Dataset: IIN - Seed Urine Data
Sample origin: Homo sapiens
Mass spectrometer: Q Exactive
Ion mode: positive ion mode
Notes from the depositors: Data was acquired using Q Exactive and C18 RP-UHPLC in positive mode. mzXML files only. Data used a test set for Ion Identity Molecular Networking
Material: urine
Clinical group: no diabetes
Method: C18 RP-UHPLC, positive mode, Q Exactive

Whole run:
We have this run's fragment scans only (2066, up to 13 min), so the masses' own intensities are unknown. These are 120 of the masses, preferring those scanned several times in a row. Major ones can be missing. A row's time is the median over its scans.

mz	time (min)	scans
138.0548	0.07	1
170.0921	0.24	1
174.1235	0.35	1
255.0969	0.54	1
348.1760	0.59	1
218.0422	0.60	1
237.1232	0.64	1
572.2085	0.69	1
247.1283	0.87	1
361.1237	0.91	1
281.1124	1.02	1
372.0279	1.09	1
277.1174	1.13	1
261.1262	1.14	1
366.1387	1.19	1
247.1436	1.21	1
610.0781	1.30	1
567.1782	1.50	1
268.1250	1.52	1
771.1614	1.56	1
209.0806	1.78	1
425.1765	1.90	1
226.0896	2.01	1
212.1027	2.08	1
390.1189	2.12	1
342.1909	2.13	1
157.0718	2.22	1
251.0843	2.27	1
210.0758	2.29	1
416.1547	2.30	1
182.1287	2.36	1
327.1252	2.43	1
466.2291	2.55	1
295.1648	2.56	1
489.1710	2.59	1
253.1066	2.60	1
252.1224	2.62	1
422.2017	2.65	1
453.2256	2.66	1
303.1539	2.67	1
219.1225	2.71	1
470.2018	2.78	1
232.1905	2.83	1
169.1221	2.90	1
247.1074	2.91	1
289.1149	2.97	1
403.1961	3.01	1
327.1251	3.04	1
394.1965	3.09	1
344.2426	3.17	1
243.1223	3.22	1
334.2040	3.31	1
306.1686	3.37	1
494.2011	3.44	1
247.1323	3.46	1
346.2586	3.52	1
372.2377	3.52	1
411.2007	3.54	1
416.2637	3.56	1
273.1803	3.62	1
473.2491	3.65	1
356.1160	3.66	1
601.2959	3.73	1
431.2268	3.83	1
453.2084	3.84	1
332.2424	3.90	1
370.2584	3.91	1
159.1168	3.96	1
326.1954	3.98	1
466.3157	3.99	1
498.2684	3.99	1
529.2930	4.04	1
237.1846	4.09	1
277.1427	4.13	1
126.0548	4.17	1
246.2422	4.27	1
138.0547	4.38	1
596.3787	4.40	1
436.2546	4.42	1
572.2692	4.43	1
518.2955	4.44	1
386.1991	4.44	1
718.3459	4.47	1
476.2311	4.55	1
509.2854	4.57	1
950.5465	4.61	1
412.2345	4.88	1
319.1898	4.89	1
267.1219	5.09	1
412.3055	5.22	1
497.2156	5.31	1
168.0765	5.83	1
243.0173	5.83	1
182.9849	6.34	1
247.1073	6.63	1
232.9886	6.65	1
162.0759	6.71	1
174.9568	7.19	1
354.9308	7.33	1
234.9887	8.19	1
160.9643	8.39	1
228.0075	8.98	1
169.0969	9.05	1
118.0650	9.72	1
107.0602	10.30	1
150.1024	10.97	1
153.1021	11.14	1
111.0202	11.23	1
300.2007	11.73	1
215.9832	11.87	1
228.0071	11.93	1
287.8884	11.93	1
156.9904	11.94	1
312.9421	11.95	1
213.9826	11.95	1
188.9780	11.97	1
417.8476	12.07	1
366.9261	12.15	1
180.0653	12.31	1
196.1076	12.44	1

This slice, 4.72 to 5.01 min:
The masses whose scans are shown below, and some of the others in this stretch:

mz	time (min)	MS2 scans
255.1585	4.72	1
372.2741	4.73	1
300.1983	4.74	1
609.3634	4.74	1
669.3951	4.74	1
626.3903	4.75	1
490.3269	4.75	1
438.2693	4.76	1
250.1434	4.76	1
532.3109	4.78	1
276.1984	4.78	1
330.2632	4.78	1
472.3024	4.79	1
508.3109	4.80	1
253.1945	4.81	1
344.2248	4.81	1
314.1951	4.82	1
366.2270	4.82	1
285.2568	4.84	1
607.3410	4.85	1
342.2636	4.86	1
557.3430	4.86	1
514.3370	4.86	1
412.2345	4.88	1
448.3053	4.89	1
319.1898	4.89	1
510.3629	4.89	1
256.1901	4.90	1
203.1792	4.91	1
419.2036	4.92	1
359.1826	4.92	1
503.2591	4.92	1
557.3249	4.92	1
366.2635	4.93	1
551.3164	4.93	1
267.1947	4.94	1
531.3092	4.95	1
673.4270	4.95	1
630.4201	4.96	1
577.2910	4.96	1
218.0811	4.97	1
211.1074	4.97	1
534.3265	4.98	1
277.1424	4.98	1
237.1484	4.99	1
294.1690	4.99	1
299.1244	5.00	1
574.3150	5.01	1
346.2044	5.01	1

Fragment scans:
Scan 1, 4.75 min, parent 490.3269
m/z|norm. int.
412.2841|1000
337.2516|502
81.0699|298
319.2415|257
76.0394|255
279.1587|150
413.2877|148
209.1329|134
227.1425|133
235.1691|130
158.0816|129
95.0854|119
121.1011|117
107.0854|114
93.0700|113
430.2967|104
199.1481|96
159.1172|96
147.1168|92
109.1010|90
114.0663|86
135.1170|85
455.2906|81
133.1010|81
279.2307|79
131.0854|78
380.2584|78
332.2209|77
Best ion formula, uncertain: C27H44N3O5+. (p = 0.71).
Annotated peaks: 455.2906 = C27H39N2O4+ loss of H2O + NH3; 430.2967 = C26H40NO4+ loss of CH4N2O; 412.2841 = C26H38NO3+ loss of CH6N2O2; 380.2584 = C25H34NO2+; 337.2516 = C24H33O+; 332.2209 = C20H30NO3+; 319.2415 = C24H31+; 279.2307 = C18H31O2+; 279.1587 = C16H23O4+; 235.1691 = C15H23O2+; 227.1425 = C16H19O+; 209.1329 = C16H17+; 199.1481 = C15H19+; 159.1172 = C12H15+; 158.0816 = C7H12NO3+; 147.1168 = C11H15+; 135.1170 = C10H15+; 133.1010 = C10H13+; 131.0854 = C10H11+; 121.1011 = C9H13+; 114.0663 = C4H8N3O+; 109.1010 = C8H13+; 107.0854 = C8H11+; 95.0854 = C7H11+; 93.0700 = C7H9+; 81.0699 = C6H9+; 76.0394 = C2H6NO2+

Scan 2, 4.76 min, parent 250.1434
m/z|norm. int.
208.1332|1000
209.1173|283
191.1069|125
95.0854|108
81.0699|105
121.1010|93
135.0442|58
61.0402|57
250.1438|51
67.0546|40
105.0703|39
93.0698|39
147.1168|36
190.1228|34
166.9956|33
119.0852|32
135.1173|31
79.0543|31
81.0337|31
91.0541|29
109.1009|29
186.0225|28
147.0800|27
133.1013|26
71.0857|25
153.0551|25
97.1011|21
Ion formula C14H20NO3+; adduct and structure open. (p = 0.99).
Annotated peaks: 250.1438 = C14H20NO3+ precursor; 209.1173 = C12H17O3+ loss of C2H3N; 208.1332 = C12H18NO2+ loss of C2H2O; 191.1069 = C12H15O2+ loss of C2H5NO; 135.0442 = C8H7O2+; 121.1010 = C9H13+; 95.0854 = C7H11+; 81.0699 = C6H9+

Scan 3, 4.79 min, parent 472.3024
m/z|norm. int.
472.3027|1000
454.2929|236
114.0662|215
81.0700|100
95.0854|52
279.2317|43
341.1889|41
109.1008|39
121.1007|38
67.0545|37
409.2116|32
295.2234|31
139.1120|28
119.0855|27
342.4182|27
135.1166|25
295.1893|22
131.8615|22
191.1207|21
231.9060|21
Likely formula C26H43NO5 ([M+Na]+, ion C26H43NNaO5+). (p = 0.91).
Annotated peaks: 472.3027 = C26H43NNaO5+ precursor; 454.2929 = C26H41NNaO4+ loss of H2O; 295.2234 = C16H32NaO3+; 295.1893 = C17H27O4+; 279.2317 = C18H31O2+; 139.1120 = C9H15O+; 135.1166 = C10H15+; 121.1007 = C9H13+; 119.0855 = C9H11+; 109.1008 = C8H13+; 95.0854 = C7H11+; 81.0700 = C6H9+; 67.0545 = C5H7+

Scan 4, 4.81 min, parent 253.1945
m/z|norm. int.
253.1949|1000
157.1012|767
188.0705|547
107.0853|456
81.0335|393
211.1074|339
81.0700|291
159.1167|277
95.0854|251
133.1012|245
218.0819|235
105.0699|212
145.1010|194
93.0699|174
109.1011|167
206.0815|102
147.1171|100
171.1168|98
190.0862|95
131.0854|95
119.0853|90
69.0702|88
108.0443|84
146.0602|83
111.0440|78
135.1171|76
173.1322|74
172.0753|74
Best ion formula, uncertain: C19H25+. (p = 0.59).
Annotated peaks: 253.1949 = C19H25+ precursor; 173.1322 = C13H17+ loss of C6H8; 171.1168 = C13H15+ loss of C6H10; 159.1167 = C12H15+ loss of C7H10; 157.1012 = C12H13+ loss of C7H12; 147.1171 = C11H15+; 145.1010 = C11H13+; 135.1171 = C10H15+; 133.1012 = C10H13+; 131.0854 = C10H11+; 119.0853 = C9H11+; 109.1011 = C8H13+; 107.0853 = C8H11+; 105.0699 = C8H9+; 95.0854 = C7H11+; 93.0699 = C7H9+; 81.0700 = C6H9+; 69.0702 = C5H9+

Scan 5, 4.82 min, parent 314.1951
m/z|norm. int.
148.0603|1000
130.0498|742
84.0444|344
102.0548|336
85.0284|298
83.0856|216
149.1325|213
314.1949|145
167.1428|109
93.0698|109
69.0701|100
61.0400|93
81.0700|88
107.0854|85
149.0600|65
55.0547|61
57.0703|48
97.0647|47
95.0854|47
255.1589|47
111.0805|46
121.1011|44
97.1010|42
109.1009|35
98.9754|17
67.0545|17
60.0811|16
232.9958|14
Ion formula C16H28NO5+; adduct and structure open. (p = 0.99).
Annotated peaks: 314.1949 = C16H28NO5+ precursor; 255.1589 = C14H23O4+ loss of C2H5NO; 167.1428 = C11H19O+; 149.1325 = C11H17+; 149.0600 = C9H9O2+; 148.0603 = C5H10NO4+; 130.0498 = C5H8NO3+; 121.1011 = C9H13+; 111.0805 = C7H11O+; 107.0854 = C8H11+; 102.0548 = C4H8NO2+; 97.1010 = C7H13+; 97.0647 = C6H9O+; 95.0854 = C7H11+; 93.0698 = C7H9+; 85.0284 = C4H5O2+; 84.0444 = C4H6NO+; 83.0856 = C6H11+; 81.0700 = C6H9+; 69.0701 = C5H9+; 57.0703 = C4H9+; 55.0547 = C4H7+

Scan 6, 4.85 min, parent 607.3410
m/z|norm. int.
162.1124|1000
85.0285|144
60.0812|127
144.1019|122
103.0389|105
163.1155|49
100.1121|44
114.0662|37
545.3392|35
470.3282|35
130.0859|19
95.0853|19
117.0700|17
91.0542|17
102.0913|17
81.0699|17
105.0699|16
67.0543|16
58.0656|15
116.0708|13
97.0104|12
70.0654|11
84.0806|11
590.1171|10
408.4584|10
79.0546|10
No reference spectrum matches. Formula candidates: C32H51N2O7S+ 0.38. Low-mass fragments fit 162.1124 C7H16NO3+, 144.1019 C7H14NO2+, 103.0389 C4H7O3+, 85.0285 C4H5O2+, 60.0812 C3H10N+.

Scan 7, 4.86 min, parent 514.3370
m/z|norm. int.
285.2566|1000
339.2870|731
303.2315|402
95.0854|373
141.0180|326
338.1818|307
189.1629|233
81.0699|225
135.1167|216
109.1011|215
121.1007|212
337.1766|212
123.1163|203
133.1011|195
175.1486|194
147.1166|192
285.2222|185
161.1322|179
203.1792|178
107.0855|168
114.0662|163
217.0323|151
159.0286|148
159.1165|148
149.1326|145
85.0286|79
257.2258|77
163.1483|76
Ion formula C27H48NO8+; adduct and structure open. (p = 1.00).
Annotated peaks: 338.1818 = C14H28NO8+; 303.2315 = C20H31O2+; 285.2566 = C21H33+; 257.2258 = C19H29+; 203.1792 = C15H23+; 189.1629 = C14H21+; 175.1486 = C13H19+; 163.1483 = C12H19+; 161.1322 = C12H17+; 159.1165 = C12H15+; 159.0286 = C6H7O5+; 149.1326 = C11H17+; 147.1166 = C11H15+; 141.0180 = C6H5O4+; 135.1167 = C10H15+; 133.1011 = C10H13+; 123.1163 = C9H15+; 121.1007 = C9H13+; 109.1011 = C8H13+; 107.0855 = C8H11+; 95.0854 = C7H11+; 85.0286 = C4H5O2+; 81.0699 = C6H9+

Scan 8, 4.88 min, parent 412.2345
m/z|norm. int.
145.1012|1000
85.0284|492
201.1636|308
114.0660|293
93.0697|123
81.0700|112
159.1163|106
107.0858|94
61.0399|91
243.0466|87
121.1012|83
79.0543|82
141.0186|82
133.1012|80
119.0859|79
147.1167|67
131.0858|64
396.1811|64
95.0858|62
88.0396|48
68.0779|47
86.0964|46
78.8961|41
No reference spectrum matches. No formula scored well. Low-mass fragments fit 159.1163 C12H15+, 147.1167 C11H15+, 145.1012 C11H13+, 141.0186 C6H5O4+, 133.1012 C10H13+, 131.0858 C10H11+, 121.1012 C9H13+, 119.0859 C9H11+, 114.0660 C4H8N3O+, 107.0858 C8H11+, 95.0858 C7H11+, 93.0697 C7H9+, 85.0284 C4H5O2+, 81.0700 C6H9+, 79.0543 C6H7+.

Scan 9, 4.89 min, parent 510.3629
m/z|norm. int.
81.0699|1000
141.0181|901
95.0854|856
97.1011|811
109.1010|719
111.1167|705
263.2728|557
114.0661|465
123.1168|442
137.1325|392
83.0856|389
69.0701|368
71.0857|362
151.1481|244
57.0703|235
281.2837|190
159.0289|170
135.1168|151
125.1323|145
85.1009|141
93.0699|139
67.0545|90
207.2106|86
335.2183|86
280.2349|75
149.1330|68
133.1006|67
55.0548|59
Best ion formula, uncertain: C25H52NO9+. (p = 0.70).
Annotated peaks: 281.2837 = C19H37O+; 263.2728 = C19H35+; 207.2106 = C15H27+; 159.0289 = C6H7O5+; 151.1481 = C11H19+; 149.1330 = C11H17+; 141.0181 = C6H5O4+; 137.1325 = C10H17+; 135.1168 = C10H15+; 133.1006 = C10H13+; 125.1323 = C9H17+; 123.1168 = C9H15+; 111.1167 = C8H15+; 109.1010 = C8H13+; 97.1011 = C7H13+; 95.0854 = C7H11+; 93.0699 = C7H9+; 85.1009 = C6H13+; 83.0856 = C6H11+; 81.0699 = C6H9+; 71.0857 = C5H11+; 69.0701 = C5H9+; 67.0545 = C5H7+; 57.0703 = C4H9+; 55.0548 = C4H7+

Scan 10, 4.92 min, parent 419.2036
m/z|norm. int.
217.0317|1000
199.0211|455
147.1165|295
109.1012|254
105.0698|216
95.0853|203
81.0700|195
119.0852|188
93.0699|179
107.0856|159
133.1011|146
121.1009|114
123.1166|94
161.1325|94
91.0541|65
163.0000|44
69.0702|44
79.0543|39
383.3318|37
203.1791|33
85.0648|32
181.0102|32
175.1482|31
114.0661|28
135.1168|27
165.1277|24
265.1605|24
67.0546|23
Likely formula C21H32O7 ([M+Na]+, ion C21H32NaO7+). (p = 0.97).
Annotated peaks: 217.0317 = C6H10NaO7+; 199.0211 = C6H8NaO6+; 163.0000 = C6H4NaO4+; 161.1325 = C12H17+; 147.1165 = C11H15+; 133.1011 = C10H13+; 123.1166 = C9H15+; 121.1009 = C9H13+; 119.0852 = C9H11+; 109.1012 = C8H13+; 107.0856 = C8H11+; 105.0698 = C8H9+; 95.0853 = C7H11+; 93.0699 = C7H9+; 91.0541 = C7H7+; 81.0700 = C6H9+; 69.0702 = C5H9+

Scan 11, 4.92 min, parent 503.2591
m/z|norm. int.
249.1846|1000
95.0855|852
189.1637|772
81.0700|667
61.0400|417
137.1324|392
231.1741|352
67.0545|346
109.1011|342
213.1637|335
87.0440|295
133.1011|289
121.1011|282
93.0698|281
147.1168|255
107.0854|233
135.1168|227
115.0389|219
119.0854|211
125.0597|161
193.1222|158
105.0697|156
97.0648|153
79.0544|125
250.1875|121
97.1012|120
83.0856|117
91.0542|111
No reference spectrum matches. Formula candidates: C23H39N2O10+ 0.66. Under C23H39N2O10+: fragments: 249.1846 C16H25O2+, 231.1741 C16H23O+, 213.1637 C16H21+, 193.1222 C12H17O2+, 189.1637 C14H21+, 147.1168 C11H15+, 137.1324 C10H17+, 135.1168 C10H15+, 133.1011 C10H13+, 125.0597 C7H9O2+, 121.1011 C9H13+, 119.0854 C9H11+, 115.0389 C5H7O3+, 109.1011 C8H13+, 107.0854 C8H11+, 105.0697 C8H9+, 97.1012 C7H13+, 97.0648 C6H9O+, 95.0855 C7H11+, 93.0698 C7H9+, 91.0542 C7H7+, 87.0440 C4H7O2+, 83.0856 C6H11+, 81.0700 C6H9+, 79.0544 C6H7+, 67.0545 C5H7+.

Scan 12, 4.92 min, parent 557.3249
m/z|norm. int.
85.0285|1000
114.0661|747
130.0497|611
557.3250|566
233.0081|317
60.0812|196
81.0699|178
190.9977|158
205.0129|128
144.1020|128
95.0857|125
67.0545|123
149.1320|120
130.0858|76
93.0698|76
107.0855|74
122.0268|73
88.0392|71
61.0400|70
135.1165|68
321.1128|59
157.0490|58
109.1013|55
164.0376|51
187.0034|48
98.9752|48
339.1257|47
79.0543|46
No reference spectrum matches. No formula scored well. Low-mass fragments fit 149.1320 C11H17+, 144.1020 C7H14NO2+, 135.1165 C10H15+, 130.0497 C5H8NO3+, 114.0661 C4H8N3O+, 109.1013 C8H13+, 107.0855 C8H11+, 95.0857 C7H11+, 93.0698 C7H9+, 88.0392 C3H6NO2+, 85.0285 C4H5O2+, 81.0699 C6H9+, 67.0545 C5H7+, 60.0812 C3H10N+. Possible markers: 85.0285 (the acylcarnitine marker).

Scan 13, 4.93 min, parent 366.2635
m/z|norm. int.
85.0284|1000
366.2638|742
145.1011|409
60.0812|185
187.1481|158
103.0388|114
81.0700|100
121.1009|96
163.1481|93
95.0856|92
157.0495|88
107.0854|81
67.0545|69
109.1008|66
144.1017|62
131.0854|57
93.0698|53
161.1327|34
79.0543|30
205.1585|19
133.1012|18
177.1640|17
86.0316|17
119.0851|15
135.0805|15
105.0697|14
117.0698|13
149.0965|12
Ion formula C21H36NO4+; adduct and structure open. (p = 1.00). Likely class: Fatty Acyls.
Annotated peaks: 366.2638 = C21H36NO4+ precursor; 187.1481 = C14H19+; 163.1481 = C12H19+; 157.0495 = C7H9O4+; 145.1011 = C11H13+; 144.1017 = C7H14NO2+; 131.0854 = C10H11+; 121.1009 = C9H13+; 109.1008 = C8H13+; 107.0854 = C8H11+; 103.0388 = C4H7O3+; 95.0856 = C7H11+; 93.0698 = C7H9+; 85.0284 = C4H5O2+; 81.0700 = C6H9+; 67.0545 = C5H7+; 60.0812 = C3H10N+

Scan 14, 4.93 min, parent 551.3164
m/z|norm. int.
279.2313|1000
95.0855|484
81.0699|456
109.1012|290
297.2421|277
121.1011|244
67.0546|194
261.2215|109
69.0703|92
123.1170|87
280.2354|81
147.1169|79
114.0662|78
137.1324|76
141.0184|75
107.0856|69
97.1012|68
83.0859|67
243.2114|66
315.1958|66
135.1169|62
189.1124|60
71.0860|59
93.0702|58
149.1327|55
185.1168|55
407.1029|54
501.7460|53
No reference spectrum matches. No formula scored well. Low-mass fragments fit 149.1327 C11H17+, 147.1169 C11H15+, 141.0184 C6H5O4+, 137.1324 C10H17+, 135.1169 C10H15+, 123.1170 C9H15+, 121.1011 C9H13+, 114.0662 C4H8N3O+, 109.1012 C8H13+, 107.0856 C8H11+, 97.1012 C7H13+, 95.0855 C7H11+, 93.0702 C7H9+, 83.0859 C6H11+, 81.0699 C6H9+, 71.0860 C5H11+, 69.0703 C5H9+, 67.0546 C5H7+.

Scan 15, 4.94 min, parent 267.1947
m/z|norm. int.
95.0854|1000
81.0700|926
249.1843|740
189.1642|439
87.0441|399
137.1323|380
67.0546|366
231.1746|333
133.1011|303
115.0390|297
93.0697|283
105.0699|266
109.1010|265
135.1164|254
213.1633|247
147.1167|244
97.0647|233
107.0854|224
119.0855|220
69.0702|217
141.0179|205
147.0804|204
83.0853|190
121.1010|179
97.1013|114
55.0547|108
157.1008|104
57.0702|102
Ion formula C16H27O3+; adduct and structure open. (p = 1.00).
Annotated peaks: 249.1843 = C16H25O2+ loss of H2O; 231.1746 = C16H23O+ loss of 2 H2O; 213.1633 = C16H21+ loss of 3 H2O; 189.1642 = C14H21+ loss of C2H6O3; 147.1167 = C11H15+; 137.1323 = C10H17+; 135.1164 = C10H15+; 133.1011 = C10H13+; 121.1010 = C9H13+; 119.0855 = C9H11+; 115.0390 = C5H7O3+; 109.1010 = C8H13+; 107.0854 = C8H11+; 105.0699 = C8H9+; 97.1013 = C7H13+; 97.0647 = C6H9O+; 95.0854 = C7H11+; 93.0697 = C7H9+; 87.0441 = C4H7O2+; 83.0853 = C6H11+; 81.0700 = C6H9+; 69.0702 = C5H9+; 67.0546 = C5H7+; 57.0702 = C4H9+; 55.0547 = C4H7+

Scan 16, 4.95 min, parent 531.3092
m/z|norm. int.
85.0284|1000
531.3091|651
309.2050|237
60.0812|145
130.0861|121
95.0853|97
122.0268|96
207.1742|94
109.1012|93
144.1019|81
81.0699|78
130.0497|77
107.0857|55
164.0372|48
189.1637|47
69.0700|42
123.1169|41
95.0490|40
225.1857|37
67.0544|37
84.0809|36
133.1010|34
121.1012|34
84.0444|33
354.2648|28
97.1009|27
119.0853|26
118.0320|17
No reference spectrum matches. Formula candidates: C26H47N2O7S+ 0.63. Under C26H47N2O7S+: assigned product ions: 309.2050 C18H29O4+, 207.1742 C14H23O+, 189.1637 C14H21+, 164.0372 C5H10NO3S+, 144.1019 C7H14NO2+, 130.0861 C6H12NO2+, 130.0497 C5H8NO3+, 123.1169 C9H15+, 122.0268 C3H8NO2S+, 109.1012 C8H13+, 107.0857 C8H11+, 95.0853 C7H11+, 85.0284 C4H5O2+, 81.0699 C6H9+, 69.0700 C5H9+, 60.0812 C3H10N+.

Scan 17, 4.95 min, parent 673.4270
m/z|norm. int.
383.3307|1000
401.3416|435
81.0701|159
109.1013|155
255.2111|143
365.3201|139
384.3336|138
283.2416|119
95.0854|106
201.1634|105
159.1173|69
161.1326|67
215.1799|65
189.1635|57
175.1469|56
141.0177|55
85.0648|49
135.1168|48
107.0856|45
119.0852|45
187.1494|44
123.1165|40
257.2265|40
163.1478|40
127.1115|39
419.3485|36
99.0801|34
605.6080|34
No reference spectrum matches. Formula candidates: C37H62NaO9+ 0.17; C34H61N2O11+ 0.09. Low-mass fragments fit 161.1326 C12H17+, 159.1173 C12H15+, 109.1013 C8H13+, 95.0854 C7H11+, 81.0701 C6H9+.

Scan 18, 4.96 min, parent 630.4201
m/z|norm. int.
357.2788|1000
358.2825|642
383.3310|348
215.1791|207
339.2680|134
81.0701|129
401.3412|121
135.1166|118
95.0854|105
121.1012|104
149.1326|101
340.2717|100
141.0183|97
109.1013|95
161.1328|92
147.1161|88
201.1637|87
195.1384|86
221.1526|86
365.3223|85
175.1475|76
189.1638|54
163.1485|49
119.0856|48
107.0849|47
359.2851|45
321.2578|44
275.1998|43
Best ion formula, uncertain: C33H60NO10+. This ion alone may not settle the call.

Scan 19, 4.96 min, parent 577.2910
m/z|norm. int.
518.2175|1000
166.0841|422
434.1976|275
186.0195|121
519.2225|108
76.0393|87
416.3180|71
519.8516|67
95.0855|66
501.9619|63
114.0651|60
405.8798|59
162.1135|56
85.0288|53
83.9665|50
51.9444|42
Best ion formula, uncertain: C28H46N2NaO7S+. (p = 0.57).
Annotated peaks: 518.2175 = C25H37NNaO7S+ loss of C3H9N; 186.0195 = C5H9NNaO3S+; 166.0841 = C7H13NNaO2+; 95.0855 = C7H11+; 85.0288 = C4H5O2+; 76.0393 = C2H6NO2+

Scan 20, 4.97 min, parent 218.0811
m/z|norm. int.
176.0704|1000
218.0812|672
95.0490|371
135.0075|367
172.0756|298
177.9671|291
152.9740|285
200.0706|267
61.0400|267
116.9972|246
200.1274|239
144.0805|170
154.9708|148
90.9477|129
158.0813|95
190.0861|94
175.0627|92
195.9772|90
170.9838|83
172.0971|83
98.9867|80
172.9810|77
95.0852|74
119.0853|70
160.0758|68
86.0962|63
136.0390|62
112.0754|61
Ion formula C12H12NO3+; adduct and structure open. A better scan would help confirm this. (p = 0.92).
Annotated peaks: 218.0812 = C12H12NO3+ precursor; 200.0706 = C12H10NO2+ loss of H2O; 190.0861 = C11H12NO2+ loss of CO; 176.0704 = C10H10NO2+ loss of C2H2O; 172.0756 = C11H10NO+ loss of CH2O2; 160.0758 = C10H10NO+ loss of C2H2O2; 144.0805 = C10H10N+ loss of C2H2O3; 136.0390 = C7H6NO2+ loss of C5H6O; 119.0853 = C9H11+ loss of C3HNO3; 95.0490 = C6H7O+

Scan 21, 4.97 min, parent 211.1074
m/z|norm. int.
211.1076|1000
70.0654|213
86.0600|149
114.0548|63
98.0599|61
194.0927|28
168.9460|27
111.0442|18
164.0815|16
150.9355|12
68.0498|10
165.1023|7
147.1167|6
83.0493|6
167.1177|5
Tentatively Cyclic-Pro-hyp, O=C1C2CC(O)CN2C(=O)C2CCCN12 or a related isomer (C10H14N2O3, [M+H]+). (p = 0.61).
Annotated peaks: 211.1076 = C10H15N2O3+ precursor; 114.0548 = C5H8NO2+ loss of C5H7NO; 111.0442 = C6H7O2+; 98.0599 = C5H8NO+; 86.0600 = C4H8NO+; 70.0654 = C4H8N+; 68.0498 = C4H6N+

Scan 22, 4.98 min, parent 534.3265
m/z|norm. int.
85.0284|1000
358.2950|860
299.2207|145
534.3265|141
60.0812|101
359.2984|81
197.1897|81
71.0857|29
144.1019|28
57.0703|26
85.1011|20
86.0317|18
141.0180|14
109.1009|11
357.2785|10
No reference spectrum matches. Formula candidates: C26H48NO10+ 0.86. Under C26H48NO10+: assigned ions: 358.2950 C20H40NO4+, 299.2207 C17H31O4+, 197.1897 C13H25O+, 85.0284 C4H5O2+. Neutral losses: C6H8O6 to 358.2950.

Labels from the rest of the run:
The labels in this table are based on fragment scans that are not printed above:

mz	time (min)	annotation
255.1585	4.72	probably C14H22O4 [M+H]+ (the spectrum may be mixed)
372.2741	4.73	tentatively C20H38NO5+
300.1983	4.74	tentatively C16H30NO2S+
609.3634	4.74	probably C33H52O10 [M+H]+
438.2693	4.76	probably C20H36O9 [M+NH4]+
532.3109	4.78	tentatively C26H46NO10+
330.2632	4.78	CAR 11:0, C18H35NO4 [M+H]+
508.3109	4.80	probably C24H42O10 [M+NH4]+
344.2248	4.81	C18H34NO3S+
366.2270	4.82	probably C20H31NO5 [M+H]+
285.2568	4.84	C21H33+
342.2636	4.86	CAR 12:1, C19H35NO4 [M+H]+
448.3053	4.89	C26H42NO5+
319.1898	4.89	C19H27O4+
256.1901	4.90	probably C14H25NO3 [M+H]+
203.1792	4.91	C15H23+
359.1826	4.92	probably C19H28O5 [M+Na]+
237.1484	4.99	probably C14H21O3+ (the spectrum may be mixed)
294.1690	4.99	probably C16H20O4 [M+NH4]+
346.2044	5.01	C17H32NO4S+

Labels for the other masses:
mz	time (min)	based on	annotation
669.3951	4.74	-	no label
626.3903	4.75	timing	probably [M+NH4]+ of the molecule that gives 609.3634 (C33H52O10)
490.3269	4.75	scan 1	tentatively C27H44N3O5+
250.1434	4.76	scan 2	C14H20NO3+
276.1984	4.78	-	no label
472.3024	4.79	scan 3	probably C26H43NO5 [M+Na]+
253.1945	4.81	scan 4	tentatively C19H25+
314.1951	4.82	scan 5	C16H28NO5+
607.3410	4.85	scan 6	no label
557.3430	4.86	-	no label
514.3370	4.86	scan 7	C27H48NO8+
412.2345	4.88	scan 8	no label
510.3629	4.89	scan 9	tentatively C25H52NO9+
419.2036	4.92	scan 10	probably C21H32O7 [M+Na]+
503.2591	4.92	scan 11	no label
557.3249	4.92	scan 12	no label
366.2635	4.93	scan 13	C21H36NO4+
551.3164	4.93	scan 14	no label
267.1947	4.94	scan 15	C16H27O3+
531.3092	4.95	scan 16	no label
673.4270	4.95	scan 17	no label
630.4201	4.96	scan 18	tentatively C33H60NO10+
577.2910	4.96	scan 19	tentatively C28H46N2NaO7S+
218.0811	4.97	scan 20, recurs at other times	probably C12H12NO3+ (perhaps background, or a peak's tail)
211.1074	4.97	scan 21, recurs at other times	tentatively Cyclic-Pro-hyp or an isomer, C10H14N2O3 [M+H]+ (perhaps background, or a peak's tail)
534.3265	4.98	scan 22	no label
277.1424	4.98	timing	probably [M+H]+ of the molecule that gives 294.1690 (C16H20O4)
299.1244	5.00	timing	probably [M+Na]+ of the molecule that gives 294.1690 (C16H20O4)
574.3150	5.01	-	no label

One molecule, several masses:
- At 4.74 min, 2 masses probably come from one molecule, C33H52O10: 609.3634 [M+H]+ and 626.3903 [M+NH4]+.
- At 4.99 min, 3 masses probably come from one molecule, C16H20O4: 294.1690 [M+NH4]+, 277.1424 [M+H]+ and 299.1244 [M+Na]+.